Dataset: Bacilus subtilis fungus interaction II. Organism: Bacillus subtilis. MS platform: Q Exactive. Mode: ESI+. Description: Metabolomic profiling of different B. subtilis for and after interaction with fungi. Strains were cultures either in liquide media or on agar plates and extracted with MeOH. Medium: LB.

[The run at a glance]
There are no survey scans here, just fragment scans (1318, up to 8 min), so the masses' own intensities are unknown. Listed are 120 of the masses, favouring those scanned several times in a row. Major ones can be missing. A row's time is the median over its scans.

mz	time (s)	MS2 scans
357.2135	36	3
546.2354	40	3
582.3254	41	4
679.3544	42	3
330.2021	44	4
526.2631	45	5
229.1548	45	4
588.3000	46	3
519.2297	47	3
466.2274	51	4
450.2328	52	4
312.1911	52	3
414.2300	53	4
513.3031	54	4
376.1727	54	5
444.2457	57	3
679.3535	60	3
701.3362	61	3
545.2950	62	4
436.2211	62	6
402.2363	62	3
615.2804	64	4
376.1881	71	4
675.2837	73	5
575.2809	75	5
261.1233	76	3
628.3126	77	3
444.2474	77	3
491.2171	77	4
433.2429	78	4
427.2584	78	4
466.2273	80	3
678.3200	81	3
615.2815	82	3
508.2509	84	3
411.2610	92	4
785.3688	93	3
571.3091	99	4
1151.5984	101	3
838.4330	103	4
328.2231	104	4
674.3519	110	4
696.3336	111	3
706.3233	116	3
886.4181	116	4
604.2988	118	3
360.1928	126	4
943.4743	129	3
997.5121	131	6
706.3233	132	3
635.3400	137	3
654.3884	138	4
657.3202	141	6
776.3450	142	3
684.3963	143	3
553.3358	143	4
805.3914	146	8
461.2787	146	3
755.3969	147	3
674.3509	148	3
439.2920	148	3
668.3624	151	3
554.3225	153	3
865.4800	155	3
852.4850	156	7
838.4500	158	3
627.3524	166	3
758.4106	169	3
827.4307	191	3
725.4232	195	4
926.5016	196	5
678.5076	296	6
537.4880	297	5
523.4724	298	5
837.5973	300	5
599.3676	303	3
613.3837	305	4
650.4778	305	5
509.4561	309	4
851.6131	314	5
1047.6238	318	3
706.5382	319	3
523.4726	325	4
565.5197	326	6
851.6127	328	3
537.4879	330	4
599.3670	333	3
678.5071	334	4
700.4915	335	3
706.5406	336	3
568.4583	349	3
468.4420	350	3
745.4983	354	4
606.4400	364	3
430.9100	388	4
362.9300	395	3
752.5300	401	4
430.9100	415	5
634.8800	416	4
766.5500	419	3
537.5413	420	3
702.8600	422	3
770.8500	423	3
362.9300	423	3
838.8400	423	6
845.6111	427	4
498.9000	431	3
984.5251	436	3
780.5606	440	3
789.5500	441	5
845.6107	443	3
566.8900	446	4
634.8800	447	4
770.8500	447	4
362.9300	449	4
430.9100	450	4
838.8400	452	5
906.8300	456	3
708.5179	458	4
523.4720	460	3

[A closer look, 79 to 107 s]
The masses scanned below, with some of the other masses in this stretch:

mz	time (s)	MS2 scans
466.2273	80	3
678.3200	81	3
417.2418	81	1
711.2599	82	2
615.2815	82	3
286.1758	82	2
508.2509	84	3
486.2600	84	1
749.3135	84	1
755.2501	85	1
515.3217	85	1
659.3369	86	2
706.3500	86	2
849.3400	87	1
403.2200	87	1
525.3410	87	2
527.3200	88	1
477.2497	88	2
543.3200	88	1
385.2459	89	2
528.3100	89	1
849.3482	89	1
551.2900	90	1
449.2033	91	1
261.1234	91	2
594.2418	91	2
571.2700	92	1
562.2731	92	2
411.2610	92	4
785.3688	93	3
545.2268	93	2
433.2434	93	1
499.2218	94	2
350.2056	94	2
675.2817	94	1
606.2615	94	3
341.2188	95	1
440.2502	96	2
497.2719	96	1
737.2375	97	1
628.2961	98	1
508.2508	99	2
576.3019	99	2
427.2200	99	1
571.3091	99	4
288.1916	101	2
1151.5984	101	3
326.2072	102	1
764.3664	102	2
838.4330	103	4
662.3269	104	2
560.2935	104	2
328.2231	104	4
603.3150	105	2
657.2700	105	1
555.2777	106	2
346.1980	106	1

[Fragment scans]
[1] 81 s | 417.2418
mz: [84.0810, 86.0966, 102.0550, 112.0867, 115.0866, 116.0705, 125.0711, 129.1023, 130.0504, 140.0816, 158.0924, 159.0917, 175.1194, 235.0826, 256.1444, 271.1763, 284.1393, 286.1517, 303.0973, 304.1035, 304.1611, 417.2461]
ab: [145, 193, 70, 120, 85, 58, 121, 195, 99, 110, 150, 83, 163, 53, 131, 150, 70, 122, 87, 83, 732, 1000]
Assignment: Fragments with one fitting formula: 159.0917 C10H11N2+, 158.0924 C6H12N3O2+, 140.0816 C6H10N3O+, 130.0504 C5H8NO3+, 129.1023 C6H13N2O+, 125.0711 C6H9N2O+, 116.0705 C5H10NO2+, 115.0866 C5H11N2O+, 112.0867 C5H10N3+, 102.0550 C4H8NO2+, 86.0966 C5H12N+, 84.0810 C5H10N+.

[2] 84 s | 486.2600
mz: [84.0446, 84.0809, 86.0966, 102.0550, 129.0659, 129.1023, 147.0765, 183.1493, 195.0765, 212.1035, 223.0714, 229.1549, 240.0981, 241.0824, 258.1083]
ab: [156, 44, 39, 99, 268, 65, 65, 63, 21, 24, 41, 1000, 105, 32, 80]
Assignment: Candidate ion formulas, none certain: C26H36N3O6+, score 0.40. Fragments with one fitting formula: 147.0765 C5H11N2O3+, 129.1023 C6H13N2O+, 129.0659 C5H9N2O2+, 102.0550 C4H8NO2+, 84.0446 C4H6NO+.

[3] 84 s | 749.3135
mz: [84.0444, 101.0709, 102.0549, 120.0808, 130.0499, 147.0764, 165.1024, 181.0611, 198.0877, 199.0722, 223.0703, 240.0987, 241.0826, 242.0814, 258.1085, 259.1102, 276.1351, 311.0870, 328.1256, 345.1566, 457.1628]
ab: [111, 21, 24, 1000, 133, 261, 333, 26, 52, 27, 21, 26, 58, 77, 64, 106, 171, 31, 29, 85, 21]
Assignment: Ion formula probably C32H45N8O13+.
Assigned peaks: m/z 84.0444 C4H6NO+; m/z 120.0808 C8H10N+; m/z 130.0499 C5H8NO3+; m/z 147.0764 C5H11N2O3+; m/z 165.1024 C9H13N2O+; m/z 198.0877 C8H12N3O3+; m/z 242.0814 C14H12NO3+; m/z 258.1085 C10H16N3O5+; m/z 259.1102 C17H13N3+•; m/z 276.1351 C14H18N3O3+

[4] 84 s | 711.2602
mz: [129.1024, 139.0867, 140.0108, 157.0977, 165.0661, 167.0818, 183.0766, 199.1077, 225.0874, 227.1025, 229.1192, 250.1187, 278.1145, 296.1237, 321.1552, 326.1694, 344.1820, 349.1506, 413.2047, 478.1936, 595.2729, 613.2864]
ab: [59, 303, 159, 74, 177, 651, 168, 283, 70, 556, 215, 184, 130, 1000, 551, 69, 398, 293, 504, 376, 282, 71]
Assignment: Fragments with one fitting formula: 167.0818 C8H11N2O2+, 157.0977 C7H13N2O2+, 139.0867 C7H11N2O+, 129.1024 C6H13N2O+.

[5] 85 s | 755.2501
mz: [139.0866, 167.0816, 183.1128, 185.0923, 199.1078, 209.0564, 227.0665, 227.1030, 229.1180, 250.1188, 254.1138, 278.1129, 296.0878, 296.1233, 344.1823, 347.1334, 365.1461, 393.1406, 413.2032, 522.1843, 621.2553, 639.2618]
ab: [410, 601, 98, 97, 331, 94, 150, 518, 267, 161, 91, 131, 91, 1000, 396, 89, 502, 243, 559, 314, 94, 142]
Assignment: Fragments with one fitting formula: 167.0816 C8H11N2O2+, 139.0866 C7H11N2O+.

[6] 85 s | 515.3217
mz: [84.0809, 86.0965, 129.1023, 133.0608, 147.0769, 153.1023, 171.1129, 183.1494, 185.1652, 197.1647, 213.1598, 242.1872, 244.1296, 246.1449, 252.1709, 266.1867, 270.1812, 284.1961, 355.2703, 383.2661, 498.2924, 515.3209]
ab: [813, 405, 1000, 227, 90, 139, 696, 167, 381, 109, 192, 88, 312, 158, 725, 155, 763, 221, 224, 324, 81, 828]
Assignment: Candidate ion formulas, none certain: C28H43N4O5+, score 0.16. Fragments with one fitting formula: 171.1129 C8H15N2O2+, 153.1023 C8H13N2O+, 147.0769 C5H11N2O3+, 129.1023 C6H13N2O+, 86.0965 C5H12N+, 84.0809 C5H10N+.

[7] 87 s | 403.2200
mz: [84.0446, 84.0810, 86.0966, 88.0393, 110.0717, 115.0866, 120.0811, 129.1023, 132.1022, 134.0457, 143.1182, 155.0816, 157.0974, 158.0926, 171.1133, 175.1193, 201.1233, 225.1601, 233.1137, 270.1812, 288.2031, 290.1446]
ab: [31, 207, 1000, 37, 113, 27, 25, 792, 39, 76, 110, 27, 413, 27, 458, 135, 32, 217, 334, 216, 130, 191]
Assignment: Ion formula probably C17H31N4O7+. The call may need more than this one scan.
Assigned peaks: m/z 84.0810 C5H10N+; m/z 86.0966 C5H12N+; m/z 110.0717 C5H8N3+; m/z 129.1023 C6H13N2O+; m/z 134.0457 C4H8NO4+; m/z 143.1182 C7H15N2O+; m/z 157.0974 C7H13N2O2+; m/z 171.1133 C8H15N2O2+; m/z 175.1193 C6H15N4O2+; m/z 225.1601 C12H21N2O2+; m/z 233.1137 C9H17N2O5+; m/z 270.1812 C13H24N3O3+

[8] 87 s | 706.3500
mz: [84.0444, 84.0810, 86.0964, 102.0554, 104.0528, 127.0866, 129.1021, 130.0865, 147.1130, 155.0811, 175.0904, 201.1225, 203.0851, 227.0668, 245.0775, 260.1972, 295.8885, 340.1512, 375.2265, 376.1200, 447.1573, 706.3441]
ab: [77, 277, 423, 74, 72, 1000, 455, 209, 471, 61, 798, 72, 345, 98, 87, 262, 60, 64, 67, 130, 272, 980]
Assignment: Fragments with one fitting formula: 147.1130 C6H15N2O2+, 130.0865 C6H12NO2+, 129.1021 C6H13N2O+, 127.0866 C6H11N2O+, 102.0554 C4H8NO2+, 86.0964 C5H12N+, 84.0810 C5H10N+, 84.0444 C4H6NO+.

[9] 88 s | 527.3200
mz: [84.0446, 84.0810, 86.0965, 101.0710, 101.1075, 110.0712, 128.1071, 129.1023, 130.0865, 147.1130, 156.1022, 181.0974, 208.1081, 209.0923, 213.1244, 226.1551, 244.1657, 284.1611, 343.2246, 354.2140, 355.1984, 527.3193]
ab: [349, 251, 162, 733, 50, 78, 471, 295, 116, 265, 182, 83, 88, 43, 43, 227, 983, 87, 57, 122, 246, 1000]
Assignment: Ion formula probably C24H43N6O7+.
Assigned peaks: m/z 84.0446 C4H6NO+; m/z 84.0810 C5H10N+; m/z 86.0965 C5H12N+; m/z 101.0710 C4H9N2O+; m/z 101.1075 C5H13N2+; m/z 110.0712 C5H8N3+; m/z 128.1071 C7H14NO+; m/z 129.1023 C6H13N2O+; m/z 130.0865 C6H12NO2+; m/z 147.1130 C6H15N2O2+; m/z 156.1022 C8H14NO2+; m/z 181.0974 C9H13N2O2+; m/z 208.1081 C10H14N3O2+; m/z 209.0923 C10H13N2O3+; m/z 213.1244 C10H17N2O3+; m/z 226.1551 C11H20N3O2+; m/z 244.1657 C11H22N3O3+; m/z 284.1611 C13H22N3O4+; m/z 354.2140 C16H28N5O4+; m/z 355.1984 C16H27N4O5+; m/z 527.3193 C24H43N6O7+ precursor

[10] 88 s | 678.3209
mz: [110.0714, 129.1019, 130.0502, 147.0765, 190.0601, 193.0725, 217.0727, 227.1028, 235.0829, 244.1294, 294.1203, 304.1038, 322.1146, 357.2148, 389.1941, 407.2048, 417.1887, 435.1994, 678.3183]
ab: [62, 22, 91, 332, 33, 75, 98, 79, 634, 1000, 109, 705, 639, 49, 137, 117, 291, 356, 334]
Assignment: Ion formula probably C29H44N9O10+.
Assigned peaks: m/z 110.0714 C5H8N3+; m/z 130.0502 C5H8NO3+; m/z 147.0765 C5H11N2O3+; m/z 193.0725 C8H9N4O2+; m/z 217.0727 C10H9N4O2+; m/z 227.1028 C10H15N2O4+; m/z 235.0829 C10H11N4O3+; m/z 244.1294 C10H18N3O4+; m/z 294.1203 C12H16N5O4+; m/z 389.1941 C18H25N6O4+; m/z 407.2048 C18H27N6O5+; m/z 435.1994 C19H27N6O6+; m/z 678.3183 C29H44N9O10+ precursor

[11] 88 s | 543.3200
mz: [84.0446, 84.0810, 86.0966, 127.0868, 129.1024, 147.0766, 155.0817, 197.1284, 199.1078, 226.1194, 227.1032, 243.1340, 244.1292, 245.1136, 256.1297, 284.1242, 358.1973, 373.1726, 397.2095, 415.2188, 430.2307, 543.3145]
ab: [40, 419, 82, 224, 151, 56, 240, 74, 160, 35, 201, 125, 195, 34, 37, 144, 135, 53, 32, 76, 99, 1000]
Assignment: Fragments with one fitting formula: 155.0817 C7H11N2O2+, 147.0766 C5H11N2O3+, 129.1024 C6H13N2O+, 127.0868 C6H11N2O+, 86.0966 C5H12N+, 84.0810 C5H10N+, 84.0446 C4H6NO+.

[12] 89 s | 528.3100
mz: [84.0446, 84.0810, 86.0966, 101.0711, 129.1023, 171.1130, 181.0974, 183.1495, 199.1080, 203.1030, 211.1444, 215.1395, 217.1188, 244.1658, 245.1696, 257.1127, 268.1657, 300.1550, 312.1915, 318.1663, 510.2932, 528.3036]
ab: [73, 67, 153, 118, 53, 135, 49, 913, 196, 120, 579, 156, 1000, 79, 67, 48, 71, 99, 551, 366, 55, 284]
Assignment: Candidate ion formulas, none certain: C26H46N3O6S+, score 0.13. Fragments with one fitting formula: 171.1130 C8H15N2O2+, 129.1023 C6H13N2O+, 101.0711 C4H9N2O+, 86.0966 C5H12N+, 84.0810 C5H10N+, 84.0446 C4H6NO+.

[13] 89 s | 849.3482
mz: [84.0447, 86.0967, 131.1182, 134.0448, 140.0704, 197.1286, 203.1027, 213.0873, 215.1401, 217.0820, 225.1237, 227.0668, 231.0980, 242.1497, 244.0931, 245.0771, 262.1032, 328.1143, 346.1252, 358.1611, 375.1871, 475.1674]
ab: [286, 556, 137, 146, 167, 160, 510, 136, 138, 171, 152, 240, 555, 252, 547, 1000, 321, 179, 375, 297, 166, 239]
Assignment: C33H53N8O18+; most likely C33H52N8O18 as [M+H]+. No structure assigned.
Assigned peaks: m/z 84.0447 C4H6NO+; m/z 86.0967 C5H12N+; m/z 131.1182 C6H15N2O+; m/z 134.0448 C4H8NO4+; m/z 140.0704 C7H10NO2+; m/z 197.1286 C10H17N2O2+; m/z 203.1027 C8H15N2O4+; m/z 213.0873 C9H13N2O4+; m/z 215.1401 C10H19N2O3+; m/z 217.0820 C8H13N2O5+; m/z 225.1237 C11H17N2O3+; m/z 227.0668 C9H11N2O5+; m/z 231.0980 C9H15N2O5+; m/z 242.1497 C11H20N3O3+; m/z 244.0931 C9H14N3O5+; m/z 245.0771 C9H13N2O6+; m/z 262.1032 C9H16N3O6+; m/z 328.1143 C13H18N3O7+; m/z 358.1611 C15H24N3O7+

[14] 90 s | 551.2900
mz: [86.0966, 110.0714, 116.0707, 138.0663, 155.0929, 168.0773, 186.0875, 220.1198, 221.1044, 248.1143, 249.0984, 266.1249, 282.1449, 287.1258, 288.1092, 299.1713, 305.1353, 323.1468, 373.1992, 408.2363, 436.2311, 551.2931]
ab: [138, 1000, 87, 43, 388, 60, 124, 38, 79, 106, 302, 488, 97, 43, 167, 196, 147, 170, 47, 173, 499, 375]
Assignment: Fragments with one fitting formula: 168.0773 C7H10N3O2+, 155.0929 C6H11N4O+, 116.0707 C5H10NO2+, 110.0714 C5H8N3+, 86.0966 C5H12N+.

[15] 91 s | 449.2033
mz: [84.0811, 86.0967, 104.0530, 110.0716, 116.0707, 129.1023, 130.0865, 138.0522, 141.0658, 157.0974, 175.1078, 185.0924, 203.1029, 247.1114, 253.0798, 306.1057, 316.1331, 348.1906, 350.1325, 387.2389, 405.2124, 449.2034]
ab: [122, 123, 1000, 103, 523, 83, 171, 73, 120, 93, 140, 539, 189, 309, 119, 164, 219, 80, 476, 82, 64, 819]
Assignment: Fragments with one fitting formula: 157.0974 C7H13N2O2+, 141.0658 C6H9N2O2+, 130.0865 C6H12NO2+, 129.1023 C6H13N2O+, 116.0707 C5H10NO2+, 110.0716 C5H8N3+, 86.0967 C5H12N+, 84.0811 C5H10N+.

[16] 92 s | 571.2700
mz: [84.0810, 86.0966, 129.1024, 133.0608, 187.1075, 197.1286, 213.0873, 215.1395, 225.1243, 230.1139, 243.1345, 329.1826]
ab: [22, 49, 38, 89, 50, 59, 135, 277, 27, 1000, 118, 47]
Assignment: No confident match or formula.

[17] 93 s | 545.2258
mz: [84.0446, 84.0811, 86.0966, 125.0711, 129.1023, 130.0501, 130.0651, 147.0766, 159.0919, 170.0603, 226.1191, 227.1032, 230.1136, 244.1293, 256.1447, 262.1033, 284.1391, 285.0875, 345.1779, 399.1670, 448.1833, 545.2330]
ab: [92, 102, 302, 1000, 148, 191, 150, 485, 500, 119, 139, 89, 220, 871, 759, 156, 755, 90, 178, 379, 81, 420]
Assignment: Ion formula probably C26H33N4O9+. The call may need more than this one scan.
Assigned peaks: m/z 84.0446 C4H6NO+; m/z 84.0811 C5H10N+; m/z 86.0966 C5H12N+; m/z 125.0711 C6H9N2O+; m/z 129.1023 C6H13N2O+; m/z 130.0501 C5H8NO3+; m/z 130.0651 C9H8N+; m/z 147.0766 C5H11N2O3+; m/z 159.0919 C10H11N2+; m/z 170.0603 C11H8NO+; m/z 226.1191 C10H16N3O3+; m/z 227.1032 C10H15N2O4+; m/z 230.1136 C9H16N3O4+; m/z 244.1293 C10H18N3O4+; m/z 256.1447 C15H18N3O+; m/z 262.1033 C9H16N3O6+; m/z 284.1391 C16H18N3O2+; m/z 285.0875 C15H13N2O4+; m/z 345.1779 C14H25N4O6+; m/z 399.1670 C20H23N4O5+
Structure candidates for C26H32N4O9 [M+H]+, most likely first: 0.10 NC(CCC(=O)O)C(=O)NC(CO)C(=O)NC(Cc1ccc(O)cc1)C(=O)NC(Cc1ccccc1)C(=O)O (in silico); 0.90 none of these

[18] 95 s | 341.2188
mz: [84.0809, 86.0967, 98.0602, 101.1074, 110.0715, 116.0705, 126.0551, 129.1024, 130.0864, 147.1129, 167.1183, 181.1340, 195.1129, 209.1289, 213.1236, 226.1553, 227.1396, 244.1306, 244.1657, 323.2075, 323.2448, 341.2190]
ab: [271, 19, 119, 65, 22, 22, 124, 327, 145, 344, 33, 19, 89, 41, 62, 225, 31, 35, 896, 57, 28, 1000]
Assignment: [M+H]+ of C16H28N4O4; probably prolylprolyllysine, NCCCCC(NC(=O)C1CCCN1C(=O)C1CCCN1)C(=O)O or a near isomer. Likely class: Polypeptides.
Assigned peaks: m/z 84.0809 C5H10N+; m/z 98.0602 C5H8NO+; m/z 101.1074 C5H13N2+; m/z 126.0551 C6H8NO2+; m/z 129.1024 C6H13N2O+; m/z 130.0864 C6H12NO2+; m/z 147.1129 C6H15N2O2+; m/z 195.1129 C10H15N2O2+; m/z 209.1289 C11H17N2O2+; m/z 213.1236 C10H17N2O3+; m/z 226.1553 C11H20N3O2+; m/z 244.1657 C11H22N3O3+; m/z 323.2075 C16H27N4O3+; m/z 341.2190 C16H29N4O4+ precursor
Structure candidates for C16H28N4O4 [M+H]+, most likely first: 0.45 prolylprolyllysine, NCCCCC(NC(=O)C1CCCN1C(=O)C1CCCN1)C(=O)O; 0.55 none of these

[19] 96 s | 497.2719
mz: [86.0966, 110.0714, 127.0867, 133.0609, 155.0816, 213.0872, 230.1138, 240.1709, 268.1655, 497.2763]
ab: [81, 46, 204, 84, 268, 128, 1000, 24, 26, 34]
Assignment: Tentatively CCC(C)C(NC(=O)C1CCCN1C(=O)CN)C(=O)N1CCCC1C(=O)NC(CC(N)=O)C(=O)O or a related isomer (C22H36N6O7, [M+H]+).
Assigned peaks: m/z 86.0966 C5H12N+; m/z 110.0714 C5H8N3+; m/z 127.0867 C6H11N2O+; m/z 133.0609 C4H9N2O3+; m/z 155.0816 C7H11N2O2+; m/z 213.0872 C9H13N2O4+; m/z 230.1138 C9H16N3O4+; m/z 497.2763 C22H37N6O7+ precursor

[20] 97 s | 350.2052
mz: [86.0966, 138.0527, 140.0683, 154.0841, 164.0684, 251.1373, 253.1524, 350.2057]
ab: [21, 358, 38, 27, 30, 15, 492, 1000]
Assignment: C16H29N3NaO4+; most likely C16H29N3O4 as [M+Na]+. No structure assigned.
Assigned peaks: m/z 86.0966 C5H12N+; m/z 138.0527 C5H9NNaO2+; m/z 140.0683 C5H11NNaO2+; m/z 154.0841 C6H13NNaO2+; m/z 164.0684 C7H11NNaO2+; m/z 253.1524 C11H22N2NaO3+; m/z 350.2057 C16H29N3NaO4+ precursor
Structure candidates for C16H29N3O4 [M+Na]+, most likely first: 0.22 Val-Leu-Pro, CC(C)CC(NC(=O)C(N)C(C)C)C(=O)N1CCCC1C(=O)O; 0.14 Val-Ile-Pro, CCC(C)C(NC(=O)C(N)C(C)C)C(=O)N1CCCC1C(=O)O; 0.64 none of these

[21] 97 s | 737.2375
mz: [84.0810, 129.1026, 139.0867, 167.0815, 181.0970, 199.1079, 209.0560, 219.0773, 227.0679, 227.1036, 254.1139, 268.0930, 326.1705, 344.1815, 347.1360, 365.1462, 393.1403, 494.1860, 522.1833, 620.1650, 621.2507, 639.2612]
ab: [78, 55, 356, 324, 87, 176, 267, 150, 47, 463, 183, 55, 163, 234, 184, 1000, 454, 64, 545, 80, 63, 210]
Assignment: Candidate ion formulas, none certain: C28H41N4O19+, score 0.09. Mass differences fit H3PO4 to 639.2612. Fragments with one fitting formula: 167.0815 C8H11N2O2+, 139.0867 C7H11N2O+, 129.1026 C6H13N2O+, 84.0810 C5H10N+.

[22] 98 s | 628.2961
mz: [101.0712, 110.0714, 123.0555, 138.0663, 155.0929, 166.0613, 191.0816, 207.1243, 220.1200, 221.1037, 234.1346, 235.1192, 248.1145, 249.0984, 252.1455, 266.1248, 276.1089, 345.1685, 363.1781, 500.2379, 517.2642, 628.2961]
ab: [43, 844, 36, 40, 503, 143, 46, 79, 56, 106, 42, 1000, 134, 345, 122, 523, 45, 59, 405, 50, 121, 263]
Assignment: C27H38N11O7+; most likely C27H37N11O7 as [M+H]+. No structure assigned.
Assigned peaks: m/z 101.0712 C4H9N2O+; m/z 110.0714 C5H8N3+; m/z 138.0663 C6H8N3O+; m/z 155.0929 C6H11N4O+; m/z 166.0613 C7H8N3O2+; m/z 191.0816 C10H11N2O2+; m/z 207.1243 C10H15N4O+; m/z 220.1200 C10H14N5O+; m/z 221.1037 C10H13N4O2+; m/z 235.1192 C11H15N4O2+; m/z 248.1145 C11H14N5O2+; m/z 249.0984 C11H13N4O3+; m/z 266.1248 C11H16N5O3+; m/z 363.1781 C16H23N6O4+; m/z 500.2379 C22H30N9O5+; m/z 517.2642 C22H33N10O5+; m/z 628.2961 C27H38N11O7+ precursor
Structure candidates for C27H37N11O7 [M+H]+, most likely first: 0.20 NC(=O)CCC1NC(=O)C(Cc2cnc[nH]2)NC(=O)C2CCCN2C(=O)C(CCC(N)=O)NC(=O)C(Cc2cnc[nH]2)NC1=O (in silico); 0.80 none of these

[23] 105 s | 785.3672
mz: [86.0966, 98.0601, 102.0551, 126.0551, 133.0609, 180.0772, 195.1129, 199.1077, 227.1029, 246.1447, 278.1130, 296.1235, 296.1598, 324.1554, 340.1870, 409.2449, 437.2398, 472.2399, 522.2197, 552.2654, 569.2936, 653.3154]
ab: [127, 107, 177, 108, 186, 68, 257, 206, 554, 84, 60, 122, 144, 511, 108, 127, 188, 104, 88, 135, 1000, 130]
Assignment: C33H53N8O14+; most likely C33H52N8O14 as [M+H]+. No structure assigned.
Assigned peaks: m/z 86.0966 C5H12N+; m/z 98.0601 C5H8NO+; m/z 102.0551 C4H8NO2+; m/z 126.0551 C6H8NO2+; m/z 133.0609 C4H9N2O3+; m/z 180.0772 C8H10N3O2+; m/z 195.1129 C10H15N2O2+; m/z 199.1077 C9H15N2O3+; m/z 227.1029 C10H15N2O4+; m/z 246.1447 C10H20N3O4+; m/z 278.1130 C13H16N3O4+; m/z 296.1235 C11H16N6O4+•; m/z 296.1598 C12H20N6O3+•; m/z 324.1554 C15H22N3O5+; m/z 340.1870 C16H26N3O5+; m/z 653.3154 C29H45N6O11+

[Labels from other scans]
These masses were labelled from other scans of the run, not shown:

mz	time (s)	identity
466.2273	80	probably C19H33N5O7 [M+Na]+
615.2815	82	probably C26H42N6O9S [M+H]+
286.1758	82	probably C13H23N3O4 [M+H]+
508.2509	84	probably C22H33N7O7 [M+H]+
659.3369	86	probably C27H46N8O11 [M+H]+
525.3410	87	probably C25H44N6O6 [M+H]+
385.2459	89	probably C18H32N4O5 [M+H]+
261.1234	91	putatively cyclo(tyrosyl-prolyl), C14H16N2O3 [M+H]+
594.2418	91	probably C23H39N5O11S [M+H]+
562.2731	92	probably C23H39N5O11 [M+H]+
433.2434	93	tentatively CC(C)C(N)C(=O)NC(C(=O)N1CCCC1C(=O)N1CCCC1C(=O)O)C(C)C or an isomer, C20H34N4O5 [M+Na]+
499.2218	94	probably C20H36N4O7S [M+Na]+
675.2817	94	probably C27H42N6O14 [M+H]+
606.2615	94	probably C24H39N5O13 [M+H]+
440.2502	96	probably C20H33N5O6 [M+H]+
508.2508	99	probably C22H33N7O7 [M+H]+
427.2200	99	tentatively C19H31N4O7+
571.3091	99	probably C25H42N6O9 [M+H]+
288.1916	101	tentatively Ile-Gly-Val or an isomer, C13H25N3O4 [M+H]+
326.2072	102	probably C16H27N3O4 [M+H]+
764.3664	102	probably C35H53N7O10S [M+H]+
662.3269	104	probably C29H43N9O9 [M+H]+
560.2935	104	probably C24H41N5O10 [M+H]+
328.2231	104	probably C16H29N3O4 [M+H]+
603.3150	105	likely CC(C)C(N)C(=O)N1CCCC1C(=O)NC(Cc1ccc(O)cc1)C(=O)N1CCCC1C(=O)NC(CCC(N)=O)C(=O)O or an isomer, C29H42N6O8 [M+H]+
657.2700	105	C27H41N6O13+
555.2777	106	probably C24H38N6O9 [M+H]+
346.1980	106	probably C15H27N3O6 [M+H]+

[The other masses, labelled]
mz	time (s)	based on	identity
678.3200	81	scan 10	tentatively C29H44N9O10+
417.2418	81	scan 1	unknown
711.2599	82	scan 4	unknown
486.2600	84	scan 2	unknown
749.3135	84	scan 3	tentatively C32H45N8O13+
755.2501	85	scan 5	unknown
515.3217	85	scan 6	unknown
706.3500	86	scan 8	unknown
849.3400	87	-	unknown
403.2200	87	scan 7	tentatively C17H31N4O7+
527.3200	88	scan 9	tentatively C24H43N6O7+
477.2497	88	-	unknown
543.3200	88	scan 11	unknown
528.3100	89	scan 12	unknown
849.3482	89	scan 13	probably C33H52N8O18 [M+H]+
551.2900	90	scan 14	unknown
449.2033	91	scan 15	unknown
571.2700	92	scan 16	unknown
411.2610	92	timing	probably [M+H]+ of the molecule that gives 433.2434 (C20H34N4O5)
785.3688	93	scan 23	probably C33H52N8O14 [M+H]+
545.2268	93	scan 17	tentatively C26H33N4O9+
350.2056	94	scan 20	probably C16H29N3O4 [M+Na]+
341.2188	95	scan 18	likely prolylprolyllysine or an isomer, C16H28N4O4 [M+H]+
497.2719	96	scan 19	tentatively CCC(C)C(NC(=O)C1CCCN1C(=O)CN)C(=O)N1CCCC1C(=O)NC(CC(N)=O)C(=O)O or an isomer, C22H36N6O7 [M+H]+
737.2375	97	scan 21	unknown
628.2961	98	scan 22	probably C27H37N11O7 [M+H]+
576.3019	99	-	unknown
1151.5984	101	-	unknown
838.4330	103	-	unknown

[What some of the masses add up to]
- At 93 s, 2 masses probably come from one molecule, tentatively CC(C)C(N)C(=O)NC(C(=O)N1CCCC1C(=O)N1CCCC1C(=O)O)C(C)C or an isomer (C20H34N4O5): 433.2434 [M+Na]+ and 411.2610 [M+H]+.